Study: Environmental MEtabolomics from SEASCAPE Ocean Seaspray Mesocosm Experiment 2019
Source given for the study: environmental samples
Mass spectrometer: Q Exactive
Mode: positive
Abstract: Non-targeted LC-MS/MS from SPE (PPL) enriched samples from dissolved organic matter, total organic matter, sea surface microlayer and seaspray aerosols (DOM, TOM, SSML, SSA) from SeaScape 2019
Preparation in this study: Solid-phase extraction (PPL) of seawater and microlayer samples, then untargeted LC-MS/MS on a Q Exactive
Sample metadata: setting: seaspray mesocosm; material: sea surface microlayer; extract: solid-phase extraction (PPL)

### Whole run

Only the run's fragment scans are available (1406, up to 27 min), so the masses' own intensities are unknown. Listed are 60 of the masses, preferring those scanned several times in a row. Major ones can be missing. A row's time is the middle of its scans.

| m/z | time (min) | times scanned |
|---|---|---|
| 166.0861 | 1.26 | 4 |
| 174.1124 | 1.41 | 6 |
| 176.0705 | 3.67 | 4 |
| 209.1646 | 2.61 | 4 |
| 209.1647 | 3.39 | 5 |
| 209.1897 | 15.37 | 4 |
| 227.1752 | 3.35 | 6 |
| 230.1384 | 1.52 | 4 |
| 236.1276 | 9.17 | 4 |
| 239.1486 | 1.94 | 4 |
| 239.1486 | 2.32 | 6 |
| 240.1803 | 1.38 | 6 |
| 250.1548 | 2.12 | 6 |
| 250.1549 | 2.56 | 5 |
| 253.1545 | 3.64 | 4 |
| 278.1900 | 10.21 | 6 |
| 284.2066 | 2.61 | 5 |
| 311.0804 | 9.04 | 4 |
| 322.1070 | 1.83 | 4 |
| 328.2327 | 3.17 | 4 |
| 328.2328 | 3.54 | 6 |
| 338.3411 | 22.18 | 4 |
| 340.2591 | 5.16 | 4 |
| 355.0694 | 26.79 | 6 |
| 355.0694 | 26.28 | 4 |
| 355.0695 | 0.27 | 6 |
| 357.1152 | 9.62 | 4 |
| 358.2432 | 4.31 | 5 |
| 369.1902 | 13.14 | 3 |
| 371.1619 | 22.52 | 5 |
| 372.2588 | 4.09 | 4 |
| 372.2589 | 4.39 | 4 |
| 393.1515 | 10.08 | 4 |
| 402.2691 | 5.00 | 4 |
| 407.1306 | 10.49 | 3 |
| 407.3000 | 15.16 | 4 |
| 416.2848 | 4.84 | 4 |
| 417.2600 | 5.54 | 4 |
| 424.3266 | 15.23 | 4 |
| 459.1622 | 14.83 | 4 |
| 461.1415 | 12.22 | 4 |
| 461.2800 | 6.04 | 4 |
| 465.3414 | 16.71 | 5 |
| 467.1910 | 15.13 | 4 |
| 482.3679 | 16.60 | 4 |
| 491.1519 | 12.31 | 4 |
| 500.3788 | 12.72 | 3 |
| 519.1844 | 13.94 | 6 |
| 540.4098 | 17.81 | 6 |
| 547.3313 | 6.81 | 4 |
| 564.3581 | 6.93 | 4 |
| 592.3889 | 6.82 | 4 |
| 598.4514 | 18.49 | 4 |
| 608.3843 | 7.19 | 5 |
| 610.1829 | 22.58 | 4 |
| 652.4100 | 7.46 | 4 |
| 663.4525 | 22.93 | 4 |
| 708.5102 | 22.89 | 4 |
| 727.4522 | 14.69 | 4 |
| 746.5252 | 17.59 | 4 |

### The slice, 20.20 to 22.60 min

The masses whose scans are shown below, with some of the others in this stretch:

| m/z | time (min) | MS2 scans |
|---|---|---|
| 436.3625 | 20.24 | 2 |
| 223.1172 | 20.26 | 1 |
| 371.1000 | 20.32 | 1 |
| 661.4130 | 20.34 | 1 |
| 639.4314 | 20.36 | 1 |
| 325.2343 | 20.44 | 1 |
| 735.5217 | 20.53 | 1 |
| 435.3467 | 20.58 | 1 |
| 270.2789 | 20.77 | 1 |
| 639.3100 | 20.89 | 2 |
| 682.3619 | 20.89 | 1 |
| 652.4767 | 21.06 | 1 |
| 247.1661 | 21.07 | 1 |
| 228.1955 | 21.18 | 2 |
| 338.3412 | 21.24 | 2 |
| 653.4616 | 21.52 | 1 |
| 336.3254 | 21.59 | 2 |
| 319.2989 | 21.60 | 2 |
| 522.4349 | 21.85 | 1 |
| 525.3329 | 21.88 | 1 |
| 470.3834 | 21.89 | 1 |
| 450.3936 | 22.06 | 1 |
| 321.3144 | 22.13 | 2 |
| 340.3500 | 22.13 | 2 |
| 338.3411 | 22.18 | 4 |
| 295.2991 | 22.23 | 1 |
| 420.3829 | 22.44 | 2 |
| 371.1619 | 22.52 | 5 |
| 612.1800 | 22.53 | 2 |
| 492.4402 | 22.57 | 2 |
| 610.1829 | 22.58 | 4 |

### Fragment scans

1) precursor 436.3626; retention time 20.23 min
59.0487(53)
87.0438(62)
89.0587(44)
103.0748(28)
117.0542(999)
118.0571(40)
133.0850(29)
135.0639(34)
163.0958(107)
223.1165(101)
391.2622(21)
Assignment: Likely formula C23H46O6 ([M+NH4]+, ion C23H50NO6+).
Structure candidates for C23H46O6 [M+NH4]+, most likely first:
CCCCCCCCCCCCCCOCCOCCOCCOCC(=O)OC (in silico) (0.20)
not listed (0.80)
Peak formulas, by exact mass:
59.0487: C3H7O+
87.0438: C4H7O2+
117.0542: C5H9O3+
163.0958: C7H15O4+
223.1165: C9H19O6+

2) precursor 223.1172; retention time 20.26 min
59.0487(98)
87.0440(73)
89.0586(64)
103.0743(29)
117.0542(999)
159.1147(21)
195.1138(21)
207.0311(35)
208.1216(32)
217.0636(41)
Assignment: Likely formula C9H18O6 ([M+H]+, ion C9H19O6+).
Peak formulas, by exact mass:
59.0487: C3H7O+ (loss of C6H12O5)
87.0440: C4H7O2+ (loss of C5H12O4)
89.0586: C4H9O2+ (loss of C5H10O4)
117.0542: C5H9O3+ (loss of C4H10O3)

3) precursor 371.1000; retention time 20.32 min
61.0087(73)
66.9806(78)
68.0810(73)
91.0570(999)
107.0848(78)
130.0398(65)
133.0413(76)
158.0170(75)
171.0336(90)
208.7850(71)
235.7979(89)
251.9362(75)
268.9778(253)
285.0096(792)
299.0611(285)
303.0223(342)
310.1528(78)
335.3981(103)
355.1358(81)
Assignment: Reads as siloxane background ion.

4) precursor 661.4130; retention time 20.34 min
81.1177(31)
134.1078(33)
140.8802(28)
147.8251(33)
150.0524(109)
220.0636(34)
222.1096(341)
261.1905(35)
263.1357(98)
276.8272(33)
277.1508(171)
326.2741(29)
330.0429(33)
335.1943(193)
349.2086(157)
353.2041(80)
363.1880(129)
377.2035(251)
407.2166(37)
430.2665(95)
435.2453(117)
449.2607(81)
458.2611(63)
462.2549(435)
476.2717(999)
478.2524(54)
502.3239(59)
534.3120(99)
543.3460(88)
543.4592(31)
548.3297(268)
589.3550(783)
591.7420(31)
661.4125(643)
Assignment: Likely formula C33H58N4O8 ([M+Na]+, ion C33H58N4NaO8+).
Structure candidates for C33H58N4O8 [M+Na]+, most likely first:
Sporidesmolide-I, CC(C)CC1N=C(O)C(C(C)C)N=C(O)C(C(C)C)OC(=O)C(CC(C)C)N(C)C(=O)C(C(C)C)N=C(O)C(C(C)C)OC1=O (0.16)
CC(C)CC1NC(=O)C(C(C)C)NC(=O)CC(C)COC(=O)C(CC(C)C)N(C)C(=O)C(C(C)C)NC(=O)C(C(C)C)OC1=O (0.14)
not listed (0.70)
Peak formulas, by exact mass:
150.0524: C6H9NNaO2+
222.1096: C10H17NNaO3+
263.1357: C12H20N2NaO3+
335.1943: C16H28N2NaO4+
349.2086: C17H30N2NaO4+
353.2041: C16H30N2NaO5+
363.1880: C17H28N2NaO5+
377.2035: C18H30N2NaO5+
430.2665: C22H37N3NaO4+
458.2611: C23H37N3NaO5+
462.2549: C22H37N3NaO6+ (loss of C11H21NO2)
476.2717: C23H39N3NaO6+ (loss of C10H19NO2)
502.3239: C26H45N3NaO5+ (loss of C7H13NO3)
534.3120: C26H45N3NaO7+ (loss of C7H13NO)
589.3550: C29H50N4NaO7+ (loss of C4H8O)
661.4125: C33H58N4NaO8+ (precursor)

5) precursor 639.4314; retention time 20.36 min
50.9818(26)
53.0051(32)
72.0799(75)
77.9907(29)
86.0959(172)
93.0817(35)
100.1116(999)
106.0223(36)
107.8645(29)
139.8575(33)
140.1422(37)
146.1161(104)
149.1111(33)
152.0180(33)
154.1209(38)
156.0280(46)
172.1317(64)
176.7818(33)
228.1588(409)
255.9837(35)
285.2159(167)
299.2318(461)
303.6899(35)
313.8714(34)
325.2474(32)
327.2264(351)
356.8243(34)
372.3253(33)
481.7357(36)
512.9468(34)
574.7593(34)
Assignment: Comes out with scan 4, and the two masses fit one molecule, C33H58N4O8, as [M+Na]+ there and [M+H]+ here. That would make the ion C33H59N4O8+.
Peak formulas, by exact mass:
72.0799: C4H10N+
86.0959: C5H12N+
100.1116: C6H14N+
156.0280: C6H6NO4+
228.1588: C12H22NO3+
285.2159: C15H29N2O3+
299.2318: C16H31N2O3+
327.2264: C17H31N2O4+

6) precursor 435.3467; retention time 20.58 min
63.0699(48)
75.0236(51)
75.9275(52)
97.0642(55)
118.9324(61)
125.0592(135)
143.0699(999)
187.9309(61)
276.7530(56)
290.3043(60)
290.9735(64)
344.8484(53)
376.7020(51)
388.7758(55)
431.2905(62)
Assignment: Composition C27H47O4+; not identified further.
Peak formulas, by exact mass:
97.0642: C6H9O+
125.0592: C7H9O2+
143.0699: C7H11O3+

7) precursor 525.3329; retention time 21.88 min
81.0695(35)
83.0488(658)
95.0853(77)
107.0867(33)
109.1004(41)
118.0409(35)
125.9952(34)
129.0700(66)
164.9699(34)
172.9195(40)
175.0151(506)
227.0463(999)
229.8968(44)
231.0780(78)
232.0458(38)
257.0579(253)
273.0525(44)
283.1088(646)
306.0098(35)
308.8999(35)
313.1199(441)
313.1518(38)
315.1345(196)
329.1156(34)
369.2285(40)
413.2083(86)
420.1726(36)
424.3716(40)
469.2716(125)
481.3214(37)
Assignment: Small ions: 129.0700 C10H9+, 95.0853 C7H11+, 83.0488 C5H7O+.

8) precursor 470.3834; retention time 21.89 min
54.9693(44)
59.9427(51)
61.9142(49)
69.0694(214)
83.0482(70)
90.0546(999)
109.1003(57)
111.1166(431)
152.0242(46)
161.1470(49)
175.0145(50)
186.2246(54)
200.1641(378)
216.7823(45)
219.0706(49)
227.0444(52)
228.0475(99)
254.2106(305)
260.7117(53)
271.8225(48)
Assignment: Ion formula probably C27H52NO5+.
Structure candidates for C27H51NO5 [M+H]+, most likely first:
2-[[(3R)-3-decanoyloxytetradecanoyl]amino]propanoic acid, CCCCCCCCCCCC(CC(=O)NC(C)C(=O)O)OC(=O)CCCCCCCCC (0.12)
not listed (0.88)
Peak formulas, by exact mass:
69.0694: C5H9+
83.0482: C5H7O+
90.0546: C3H8NO2+
109.1003: C8H13+
111.1166: C8H15+
200.1641: C11H22NO2+
254.2106: C15H28NO2+

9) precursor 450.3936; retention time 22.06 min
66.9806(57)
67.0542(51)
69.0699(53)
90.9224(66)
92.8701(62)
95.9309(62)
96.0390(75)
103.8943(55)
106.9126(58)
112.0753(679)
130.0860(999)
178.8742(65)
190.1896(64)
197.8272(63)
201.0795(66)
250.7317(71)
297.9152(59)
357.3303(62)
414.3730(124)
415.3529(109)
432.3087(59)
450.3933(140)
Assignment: Tentative formulas, best first: C28H52NO3+ 0.38. Neutral losses: 2 H2O to 414.3730. Small ions: 130.0860 C6H12NO2+, 112.0753 C6H10NO+, 69.0699 C5H9+, 67.0542 C5H7+.

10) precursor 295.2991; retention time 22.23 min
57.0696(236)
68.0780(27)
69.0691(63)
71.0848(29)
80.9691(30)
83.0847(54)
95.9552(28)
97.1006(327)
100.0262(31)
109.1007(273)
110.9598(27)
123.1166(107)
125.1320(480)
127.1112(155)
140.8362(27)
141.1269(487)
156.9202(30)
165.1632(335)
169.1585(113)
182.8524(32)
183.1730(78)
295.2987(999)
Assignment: Composition C20H39O+; not identified further.
Peak formulas, by exact mass:
57.0696: C4H9+
69.0691: C5H9+
71.0848: C5H11+
83.0847: C6H11+
97.1006: C7H13+ (loss of C13H26O)
109.1007: C8H13+ (loss of C12H26O)
123.1166: C9H15+ (loss of C11H24O)
125.1320: C9H17+ (loss of C11H22O)
127.1112: C8H15O+ (loss of C12H24)
141.1269: C9H17O+ (loss of C11H22)
165.1632: C12H21+ (loss of C8H18O)
169.1585: C11H21O+ (loss of C9H18)
183.1730: C12H23O+ (loss of C8H16)
295.2987: C20H39O+ (precursor)

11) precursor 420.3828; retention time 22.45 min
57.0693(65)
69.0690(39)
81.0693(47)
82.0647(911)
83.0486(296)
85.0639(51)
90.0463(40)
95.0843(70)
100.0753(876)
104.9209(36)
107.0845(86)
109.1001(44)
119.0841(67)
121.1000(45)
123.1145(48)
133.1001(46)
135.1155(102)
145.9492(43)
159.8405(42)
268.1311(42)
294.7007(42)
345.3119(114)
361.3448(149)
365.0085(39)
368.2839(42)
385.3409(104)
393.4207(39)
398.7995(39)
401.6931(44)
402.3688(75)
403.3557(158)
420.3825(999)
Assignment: Composition C27H50NO2+; not identified further.
Peak formulas, by exact mass:
57.0693: C4H9+
69.0690: C5H9+
81.0693: C6H9+
82.0647: C5H8N+
83.0486: C5H7O+
85.0639: C5H9O+
100.0753: C5H10NO+
107.0845: C8H11+
109.1001: C8H13+
121.1000: C9H13+
133.1001: C10H13+
361.3448: C25H45O+ (loss of C2H5NO)
403.3557: C27H47O2+ (loss of NH3)
420.3825: C27H50NO2+ (precursor)

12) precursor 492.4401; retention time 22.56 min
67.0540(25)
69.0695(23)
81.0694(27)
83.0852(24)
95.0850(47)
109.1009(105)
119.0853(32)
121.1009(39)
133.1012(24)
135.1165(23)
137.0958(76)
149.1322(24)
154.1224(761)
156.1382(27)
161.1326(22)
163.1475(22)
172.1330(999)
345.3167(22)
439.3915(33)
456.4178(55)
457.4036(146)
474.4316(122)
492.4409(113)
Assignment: Ion formula probably C31H58NO3+.
Peak formulas, by exact mass:
95.0850: C7H11+
109.1009: C8H13+
137.0958: C9H13O+
154.1224: C9H16NO+
172.1330: C9H18NO2+
456.4178: C31H54NO+ (loss of 2 H2O)
457.4036: C31H53O2+ (loss of H2O + NH3)
492.4409: C31H58NO3+ (precursor)

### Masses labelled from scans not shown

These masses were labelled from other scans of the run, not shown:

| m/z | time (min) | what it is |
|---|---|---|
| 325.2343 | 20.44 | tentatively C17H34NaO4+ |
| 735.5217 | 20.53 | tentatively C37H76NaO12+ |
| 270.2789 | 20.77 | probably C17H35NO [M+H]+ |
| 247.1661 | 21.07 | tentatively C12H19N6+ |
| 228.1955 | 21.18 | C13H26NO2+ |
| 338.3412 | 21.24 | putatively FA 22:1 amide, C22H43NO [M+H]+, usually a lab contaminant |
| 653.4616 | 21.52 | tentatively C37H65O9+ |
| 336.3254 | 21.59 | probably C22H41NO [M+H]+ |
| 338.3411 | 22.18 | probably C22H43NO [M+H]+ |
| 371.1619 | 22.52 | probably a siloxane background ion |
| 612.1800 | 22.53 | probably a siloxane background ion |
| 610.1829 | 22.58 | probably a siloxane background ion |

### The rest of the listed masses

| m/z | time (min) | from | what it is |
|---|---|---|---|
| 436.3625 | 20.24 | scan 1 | probably C23H46O6 [M+NH4]+, in a PEG-type series, so probably a contaminant |
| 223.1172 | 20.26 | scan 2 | probably C9H18O6 [M+H]+ |
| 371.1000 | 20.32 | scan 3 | probably a siloxane background ion |
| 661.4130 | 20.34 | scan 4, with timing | probably [M+Na]+ of the molecule that gives 639.4314 (C33H58N4O8) |
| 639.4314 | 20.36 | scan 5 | probably C33H58N4O8 [M+H]+ |
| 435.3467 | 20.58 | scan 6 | C27H47O4+ |
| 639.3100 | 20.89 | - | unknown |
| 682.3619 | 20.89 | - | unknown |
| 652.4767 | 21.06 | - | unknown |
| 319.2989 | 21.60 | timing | probably [M+H-NH3]+ of the molecule that gives 336.3254 (C22H41NO) |
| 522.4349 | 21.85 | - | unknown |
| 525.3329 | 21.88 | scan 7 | unknown |
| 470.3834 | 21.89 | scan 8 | tentatively C27H52NO5+ |
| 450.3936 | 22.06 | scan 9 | unknown |
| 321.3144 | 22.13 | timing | probably [M+H-NH3]+ of the molecule that gives 338.3411 (C22H43NO) |
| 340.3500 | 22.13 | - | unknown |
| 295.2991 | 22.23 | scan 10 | C20H39O+ |
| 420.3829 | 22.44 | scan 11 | C27H50NO2+ |
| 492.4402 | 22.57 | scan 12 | tentatively C31H58NO3+ |

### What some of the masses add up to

- At 20.36 min, 2 masses probably come from one molecule, C33H58N4O8: 639.4314 [M+H]+ and 661.4130 [M+Na]+.
- At 21.59 min, 2 masses probably come from one molecule, C22H41NO: 336.3254 [M+H]+ and 319.2989 [M+H-NH3]+.
- At 22.18 min, 2 masses probably come from one molecule, C22H43NO: 338.3411 [M+H]+ and 321.3144 [M+H-NH3]+.